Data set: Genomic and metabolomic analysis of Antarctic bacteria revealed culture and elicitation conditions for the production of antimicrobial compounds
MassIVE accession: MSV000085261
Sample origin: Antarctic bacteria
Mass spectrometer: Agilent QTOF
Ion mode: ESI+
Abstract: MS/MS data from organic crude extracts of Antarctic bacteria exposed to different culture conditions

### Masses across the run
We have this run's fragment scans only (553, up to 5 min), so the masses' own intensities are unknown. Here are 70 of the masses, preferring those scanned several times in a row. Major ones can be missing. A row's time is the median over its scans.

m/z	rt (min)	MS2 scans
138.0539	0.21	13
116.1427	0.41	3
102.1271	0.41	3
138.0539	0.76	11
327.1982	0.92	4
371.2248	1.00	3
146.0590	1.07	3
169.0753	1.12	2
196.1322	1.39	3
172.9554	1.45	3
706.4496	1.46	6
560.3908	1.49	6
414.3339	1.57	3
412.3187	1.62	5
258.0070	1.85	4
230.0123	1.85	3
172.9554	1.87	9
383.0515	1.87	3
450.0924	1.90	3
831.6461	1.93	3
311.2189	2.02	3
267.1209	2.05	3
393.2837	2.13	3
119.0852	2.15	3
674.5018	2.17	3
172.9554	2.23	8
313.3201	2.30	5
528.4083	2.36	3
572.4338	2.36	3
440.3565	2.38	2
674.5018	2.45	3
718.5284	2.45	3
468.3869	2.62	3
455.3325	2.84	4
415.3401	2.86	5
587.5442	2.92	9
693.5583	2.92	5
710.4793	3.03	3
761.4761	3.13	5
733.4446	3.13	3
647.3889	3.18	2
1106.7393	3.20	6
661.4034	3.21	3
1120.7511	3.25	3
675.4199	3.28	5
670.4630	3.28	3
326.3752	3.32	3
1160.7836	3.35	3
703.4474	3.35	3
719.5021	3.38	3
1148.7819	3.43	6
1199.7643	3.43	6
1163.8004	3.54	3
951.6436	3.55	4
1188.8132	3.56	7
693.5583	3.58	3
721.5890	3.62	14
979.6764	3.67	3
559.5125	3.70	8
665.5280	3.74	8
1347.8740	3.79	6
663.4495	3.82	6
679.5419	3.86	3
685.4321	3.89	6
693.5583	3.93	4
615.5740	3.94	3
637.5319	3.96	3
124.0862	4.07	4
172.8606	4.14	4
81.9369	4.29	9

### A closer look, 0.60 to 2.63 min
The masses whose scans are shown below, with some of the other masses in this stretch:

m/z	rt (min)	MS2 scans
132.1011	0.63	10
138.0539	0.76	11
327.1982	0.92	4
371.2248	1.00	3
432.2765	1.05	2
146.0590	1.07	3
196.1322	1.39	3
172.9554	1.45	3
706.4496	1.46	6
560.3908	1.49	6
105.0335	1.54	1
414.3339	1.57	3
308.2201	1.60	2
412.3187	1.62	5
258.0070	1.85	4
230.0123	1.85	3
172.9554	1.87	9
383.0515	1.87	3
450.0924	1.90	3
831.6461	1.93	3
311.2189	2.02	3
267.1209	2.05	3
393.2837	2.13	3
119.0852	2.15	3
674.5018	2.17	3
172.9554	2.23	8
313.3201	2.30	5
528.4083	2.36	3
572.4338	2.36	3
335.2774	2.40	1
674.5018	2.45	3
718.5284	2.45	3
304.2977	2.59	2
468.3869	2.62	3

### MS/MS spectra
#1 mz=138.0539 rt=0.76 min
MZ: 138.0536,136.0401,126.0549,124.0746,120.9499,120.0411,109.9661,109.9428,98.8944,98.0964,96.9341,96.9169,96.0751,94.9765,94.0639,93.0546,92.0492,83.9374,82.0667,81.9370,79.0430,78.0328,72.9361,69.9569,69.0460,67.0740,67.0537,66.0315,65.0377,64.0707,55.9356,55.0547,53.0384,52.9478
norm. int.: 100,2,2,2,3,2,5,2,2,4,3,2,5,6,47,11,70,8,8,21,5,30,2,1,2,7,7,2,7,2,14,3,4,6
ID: Composition C7H8NO2+; not identified further. (p = 1.00). Likely class: Pyridines and derivatives.
Assigned peaks:
  m/z 138.0536 precursor
  m/z 94.0639 C6H8N+ (CO2 lost)
  m/z 92.0492 C6H6N+ (CH2O2 lost)
  m/z 78.0328 C5H4N+ (C2H4O2 lost)
  m/z 67.0537 C5H7+ (C2HNO2 lost)
  m/z 65.0377 C5H5+ (C2H3NO2 lost)
  m/z 55.0547 C4H7+ (C3HNO2 lost)
  m/z 53.0384 C4H5+ (C3H3NO2 lost)

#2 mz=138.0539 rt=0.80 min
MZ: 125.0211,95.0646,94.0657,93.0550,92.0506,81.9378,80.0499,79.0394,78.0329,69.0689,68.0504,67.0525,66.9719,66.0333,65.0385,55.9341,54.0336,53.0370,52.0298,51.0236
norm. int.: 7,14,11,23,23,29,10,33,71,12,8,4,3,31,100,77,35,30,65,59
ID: Composition C7H8NO2+; not identified further. (p = 1.00). Likely class: Pyridines and derivatives.
Assigned peaks:
  m/z 94.0657 C6H8N+ (CO2 lost)
  m/z 92.0506 C6H6N+ (CH2O2 lost)
  m/z 80.0499 C5H6N+ (C2H2O2 lost)
  m/z 78.0329 C5H4N+ (C2H4O2 lost)
  m/z 68.0504 C4H6N+ (C3H2O2 lost)
  m/z 67.0525 C5H7+ (C2HNO2 lost)
  m/z 66.0333 C4H4N+ (C3H4O2 lost)
  m/z 65.0385 C5H5+ (C2H3NO2 lost)
  m/z 54.0336 C3H4N+ (C4H4O2 lost)
  m/z 53.0370 C4H5+ (C3H3NO2 lost)
  m/z 51.0236 C4H3+ (C3H5NO2 lost)

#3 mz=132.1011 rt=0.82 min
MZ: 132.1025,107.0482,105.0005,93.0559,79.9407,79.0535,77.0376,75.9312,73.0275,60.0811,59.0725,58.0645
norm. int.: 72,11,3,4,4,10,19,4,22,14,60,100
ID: Likely formula C6H13NO2 ([M+H]+, ion C6H14NO2+). (p = 0.90).
Chance of each structure for C6H13NO2 [M+H]+:
  Beta-alanine betaine, C[N+](C)(C)CCC(=O)[O-] (0.56)
  none of these (0.44)
Assigned peaks:
  m/z 132.1025 precursor
  m/z 79.0535 C6H7+ (2 H2O + NH3 lost)
  m/z 73.0275 C3H5O2+ (C3H9N lost)
  m/z 60.0811 C3H10N+ (C3H4O2 lost)
  m/z 58.0645 C3H8N+ (C3H6O2 lost)

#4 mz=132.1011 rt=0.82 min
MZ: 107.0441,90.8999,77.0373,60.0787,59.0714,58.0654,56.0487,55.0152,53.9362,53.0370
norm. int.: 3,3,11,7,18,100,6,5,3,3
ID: Composition C6H14NO2+; not identified further. (p = 1.00).
Chance of each structure for C6H13NO2 [M+H]+:
  Beta-alanine betaine, C[N+](C)(C)CCC(=O)[O-] (0.41)
  none of these (0.59)
Assigned peaks:
  m/z 58.0654 C3H8N+ (C3H6O2 lost)
  m/z 56.0487 C3H6N+ (C3H8O2 lost)

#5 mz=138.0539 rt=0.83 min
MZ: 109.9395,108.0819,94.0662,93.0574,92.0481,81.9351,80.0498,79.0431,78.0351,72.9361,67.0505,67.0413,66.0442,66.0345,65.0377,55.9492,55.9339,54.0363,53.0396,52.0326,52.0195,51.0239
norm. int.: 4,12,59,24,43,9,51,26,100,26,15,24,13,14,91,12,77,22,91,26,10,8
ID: Formula C7H7NO2, ion [M+H]+. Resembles Trigonelline (C[n+]1cccc(C(=O)[O-])c1) but not peak for peak; possibly an isomer.
Assigned peaks:
  m/z 94.0662 C6H8N+ (CO2 lost)
  m/z 92.0481 C6H6N+ (CH2O2 lost)
  m/z 80.0498 C5H6N+ (C2H2O2 lost)
  m/z 78.0351 C5H4N+ (C2H4O2 lost)
  m/z 66.0345 C4H4N+ (C3H4O2 lost)
  m/z 65.0377 C5H5+ (C2H3NO2 lost)
  m/z 53.0396 C4H5+ (C3H3NO2 lost)
  m/z 52.0195 C3H2N+ (C4H6O2 lost)
  m/z 51.0239 C4H3+ (C3H5NO2 lost)

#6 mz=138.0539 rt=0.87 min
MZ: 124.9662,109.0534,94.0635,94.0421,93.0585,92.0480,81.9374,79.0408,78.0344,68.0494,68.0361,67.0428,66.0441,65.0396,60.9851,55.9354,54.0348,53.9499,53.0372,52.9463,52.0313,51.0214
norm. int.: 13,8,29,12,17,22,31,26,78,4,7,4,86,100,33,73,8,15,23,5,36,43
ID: Composition C7H8NO2+; not identified further. (p = 1.00). Likely class: Pyridines and derivatives.
Assigned peaks:
  m/z 94.0635 C6H8N+ (CO2 lost)
  m/z 92.0480 C6H6N+ (CH2O2 lost)
  m/z 78.0344 C5H4N+ (C2H4O2 lost)
  m/z 65.0396 C5H5+ (C2H3NO2 lost)
  m/z 54.0348 C3H4N+ (C4H4O2 lost)
  m/z 53.0372 C4H5+ (C3H3NO2 lost)
  m/z 51.0214 C4H3+ (C3H5NO2 lost)

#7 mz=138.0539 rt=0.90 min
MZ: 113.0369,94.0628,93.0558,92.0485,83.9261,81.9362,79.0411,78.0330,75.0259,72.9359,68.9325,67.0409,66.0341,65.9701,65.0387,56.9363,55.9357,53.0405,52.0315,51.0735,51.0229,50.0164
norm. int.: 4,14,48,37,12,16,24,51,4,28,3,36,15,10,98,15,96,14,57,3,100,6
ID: Composition C7H8NO2+; not identified further. (p = 1.00). Likely class: Pyridines and derivatives.
Assigned peaks:
  m/z 92.0485 C6H6N+ (CH2O2 lost)
  m/z 78.0330 C5H4N+ (C2H4O2 lost)
  m/z 66.0341 C4H4N+ (C3H4O2 lost)
  m/z 65.0387 C5H5+ (C2H3NO2 lost)
  m/z 51.0229 C4H3+ (C3H5NO2 lost)

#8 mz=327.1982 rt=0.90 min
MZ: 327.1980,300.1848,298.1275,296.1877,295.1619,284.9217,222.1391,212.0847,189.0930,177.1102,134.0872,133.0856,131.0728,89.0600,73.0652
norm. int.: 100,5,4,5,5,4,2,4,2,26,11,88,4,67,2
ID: [M+H]+ of C14H30O8: heptaethylene glycol, OCCOCCOCCOCCOCCOCCOCCO. (p = 0.93).
Chance of each structure for C14H30O8 [M+H]+:
  heptaethylene glycol, OCCOCCOCCOCCOCCOCCOCCO (0.93)
  none of these (0.07)
Assigned peaks:
  m/z 327.1980 precursor
  m/z 177.1102 C8H17O4+ (C6H14O4 lost)
  m/z 133.0856 C6H13O3+ (C8H18O5 lost)
  m/z 89.0600 C4H9O2+

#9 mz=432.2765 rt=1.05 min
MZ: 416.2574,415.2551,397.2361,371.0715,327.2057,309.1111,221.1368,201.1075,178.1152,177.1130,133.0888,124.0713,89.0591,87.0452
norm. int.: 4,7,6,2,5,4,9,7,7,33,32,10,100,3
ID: Composition C18H42NO10+; not identified further. (p = 1.00). Likely class: Organooxygen compounds.
Assigned peaks:
  m/z 415.2551 C18H39O10+ (NH3 lost)
  m/z 221.1368 C10H21O5+
  m/z 177.1130 C8H17O4+
  m/z 89.0591 C4H9O2+

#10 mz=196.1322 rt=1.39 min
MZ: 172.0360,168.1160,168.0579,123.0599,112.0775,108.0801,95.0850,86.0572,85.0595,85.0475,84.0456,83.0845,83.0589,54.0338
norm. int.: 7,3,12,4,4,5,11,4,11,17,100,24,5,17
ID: Composition C11H18NO2+; not identified further. (p = 0.97).
Assigned peaks:
  m/z 108.0801 C7H10N+ (C4H8O2 lost)
  m/z 95.0850 C7H11+ (C4H7NO2 lost)
  m/z 84.0456 C4H6NO+ (C7H12O lost)
  m/z 83.0845 C6H11+ (C5H7NO2 lost)
  m/z 54.0338 C3H4N+ (C8H14O2 lost)

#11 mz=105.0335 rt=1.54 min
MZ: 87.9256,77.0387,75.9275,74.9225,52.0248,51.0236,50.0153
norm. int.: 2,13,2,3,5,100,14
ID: Best ion formula, uncertain: C7H5O+. (p = 0.85).
Chance of each structure for C7H4O [M+H]+:
  bicyclo[4.1.0]hepta-1,3,5-trien-7-one, O=c1c2ccccc12 (0.15)
  C#CC=CC#CC=O (in silico) (0.06)
  bicyclo[2.2.0]hexa-1(4),2,5-triene-2-carbaldehyde, O=Cc1cc2ccc1=2 (0.03)
  none of these (0.76)
Assigned peaks:
  m/z 77.0387 C6H5+ (CO lost)
  m/z 51.0236 C4H3+ (C3H2O lost)

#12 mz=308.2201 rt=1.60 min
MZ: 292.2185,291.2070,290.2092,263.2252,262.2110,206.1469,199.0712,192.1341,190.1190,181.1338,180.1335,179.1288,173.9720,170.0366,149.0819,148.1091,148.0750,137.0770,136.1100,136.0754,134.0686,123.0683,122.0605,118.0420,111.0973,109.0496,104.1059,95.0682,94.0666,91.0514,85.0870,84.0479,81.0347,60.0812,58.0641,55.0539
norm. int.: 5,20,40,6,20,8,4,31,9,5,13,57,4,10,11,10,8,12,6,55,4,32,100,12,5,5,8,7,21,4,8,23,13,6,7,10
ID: Likely formula C18H29NO3 ([M+H]+, ion C18H30NO3+). (p = 0.92). Likely class: Pyridines and derivatives.
Assigned peaks:
  m/z 290.2092 C18H28NO2+ (H2O lost)
  m/z 148.0750 C9H10NO+ (C9H20O2 lost)
  m/z 136.1100 C9H14N+ (C9H16O3 lost)
  m/z 136.0754 C8H10NO+ (C10H20O2 lost)
  m/z 122.0605 C7H8NO+ (C11H22O2 lost)
  m/z 104.1059 C5H14NO+
  m/z 81.0347 C5H5O+
  m/z 60.0812 C3H10N+
  m/z 58.0641 C3H8N+
  m/z 55.0539 C4H7+

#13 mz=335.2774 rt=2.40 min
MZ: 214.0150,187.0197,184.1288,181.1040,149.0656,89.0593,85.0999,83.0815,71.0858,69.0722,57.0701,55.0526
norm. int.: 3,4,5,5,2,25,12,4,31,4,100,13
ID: Likely formula C18H38O5 ([M+H]+, ion C18H39O5+). (p = 0.98).
Chance of each structure for C18H38O5 [M+H]+:
  2-[2-[2-(2-decoxyethoxy)ethoxy]ethoxy]ethanol, CCCCCCCCCCOCCOCCOCCOCCO (0.46)
  2-[2-[2-[2-(3-methylnonoxy)ethoxy]ethoxy]ethoxy]ethanol, CCCCCCC(C)CCOCCOCCOCCOCCO (0.06)
  none of these (0.48)
Assigned peaks:
  m/z 85.0999 C6H13+
  m/z 71.0858 C5H11+
  m/z 57.0701 C4H9+
  m/z 55.0526 C4H7+

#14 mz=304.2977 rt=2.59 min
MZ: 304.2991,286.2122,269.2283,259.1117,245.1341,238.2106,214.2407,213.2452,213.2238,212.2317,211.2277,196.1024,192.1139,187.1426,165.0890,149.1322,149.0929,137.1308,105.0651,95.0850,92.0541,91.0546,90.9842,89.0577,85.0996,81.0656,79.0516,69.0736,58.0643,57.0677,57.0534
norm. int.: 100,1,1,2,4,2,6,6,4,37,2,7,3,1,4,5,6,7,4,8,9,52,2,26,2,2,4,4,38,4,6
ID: Composition C21H38N+; not identified further. (p = 0.99).
Assigned peaks:
  m/z 304.2991 precursor
  m/z 149.1322 C11H17+ (C10H21N lost)
  m/z 137.1308 C10H17+ (C11H21N lost)
  m/z 95.0850 C7H11+
  m/z 91.0546 C7H7+
  m/z 58.0643 C3H8N+

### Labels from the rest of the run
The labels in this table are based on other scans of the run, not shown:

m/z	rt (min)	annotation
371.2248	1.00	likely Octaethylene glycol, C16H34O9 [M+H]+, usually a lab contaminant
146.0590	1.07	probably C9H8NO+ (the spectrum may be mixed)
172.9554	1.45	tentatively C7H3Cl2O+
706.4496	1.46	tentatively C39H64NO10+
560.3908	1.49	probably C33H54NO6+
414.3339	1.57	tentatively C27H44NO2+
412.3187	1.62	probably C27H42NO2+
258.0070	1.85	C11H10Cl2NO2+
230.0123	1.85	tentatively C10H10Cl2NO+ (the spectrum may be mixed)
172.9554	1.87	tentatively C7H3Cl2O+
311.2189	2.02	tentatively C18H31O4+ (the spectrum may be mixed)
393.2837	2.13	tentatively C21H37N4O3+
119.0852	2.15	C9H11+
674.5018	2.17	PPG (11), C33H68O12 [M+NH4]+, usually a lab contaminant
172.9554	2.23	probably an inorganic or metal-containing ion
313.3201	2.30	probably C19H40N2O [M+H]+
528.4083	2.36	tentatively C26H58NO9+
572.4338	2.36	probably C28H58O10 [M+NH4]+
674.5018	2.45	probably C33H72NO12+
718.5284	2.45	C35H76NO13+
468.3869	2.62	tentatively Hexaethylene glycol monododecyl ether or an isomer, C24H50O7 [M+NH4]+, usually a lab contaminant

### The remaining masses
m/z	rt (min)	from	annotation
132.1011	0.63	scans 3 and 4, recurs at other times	probably C6H13NO2 [M+H]+ (perhaps background, or a peak's tail)
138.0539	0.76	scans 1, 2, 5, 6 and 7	tentatively Trigonelline or an isomer, C7H7NO2 [M+H]+
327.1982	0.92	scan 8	heptaethylene glycol, C14H30O8 [M+H]+, usually a lab contaminant
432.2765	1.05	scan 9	C18H42NO10+
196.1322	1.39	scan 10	C11H18NO2+
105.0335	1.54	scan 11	tentatively C7H5O+
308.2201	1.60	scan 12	probably C18H29NO3 [M+H]+
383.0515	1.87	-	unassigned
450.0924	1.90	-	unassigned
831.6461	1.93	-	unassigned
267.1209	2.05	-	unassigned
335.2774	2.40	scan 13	probably C18H38O5 [M+H]+
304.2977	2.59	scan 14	C21H38N+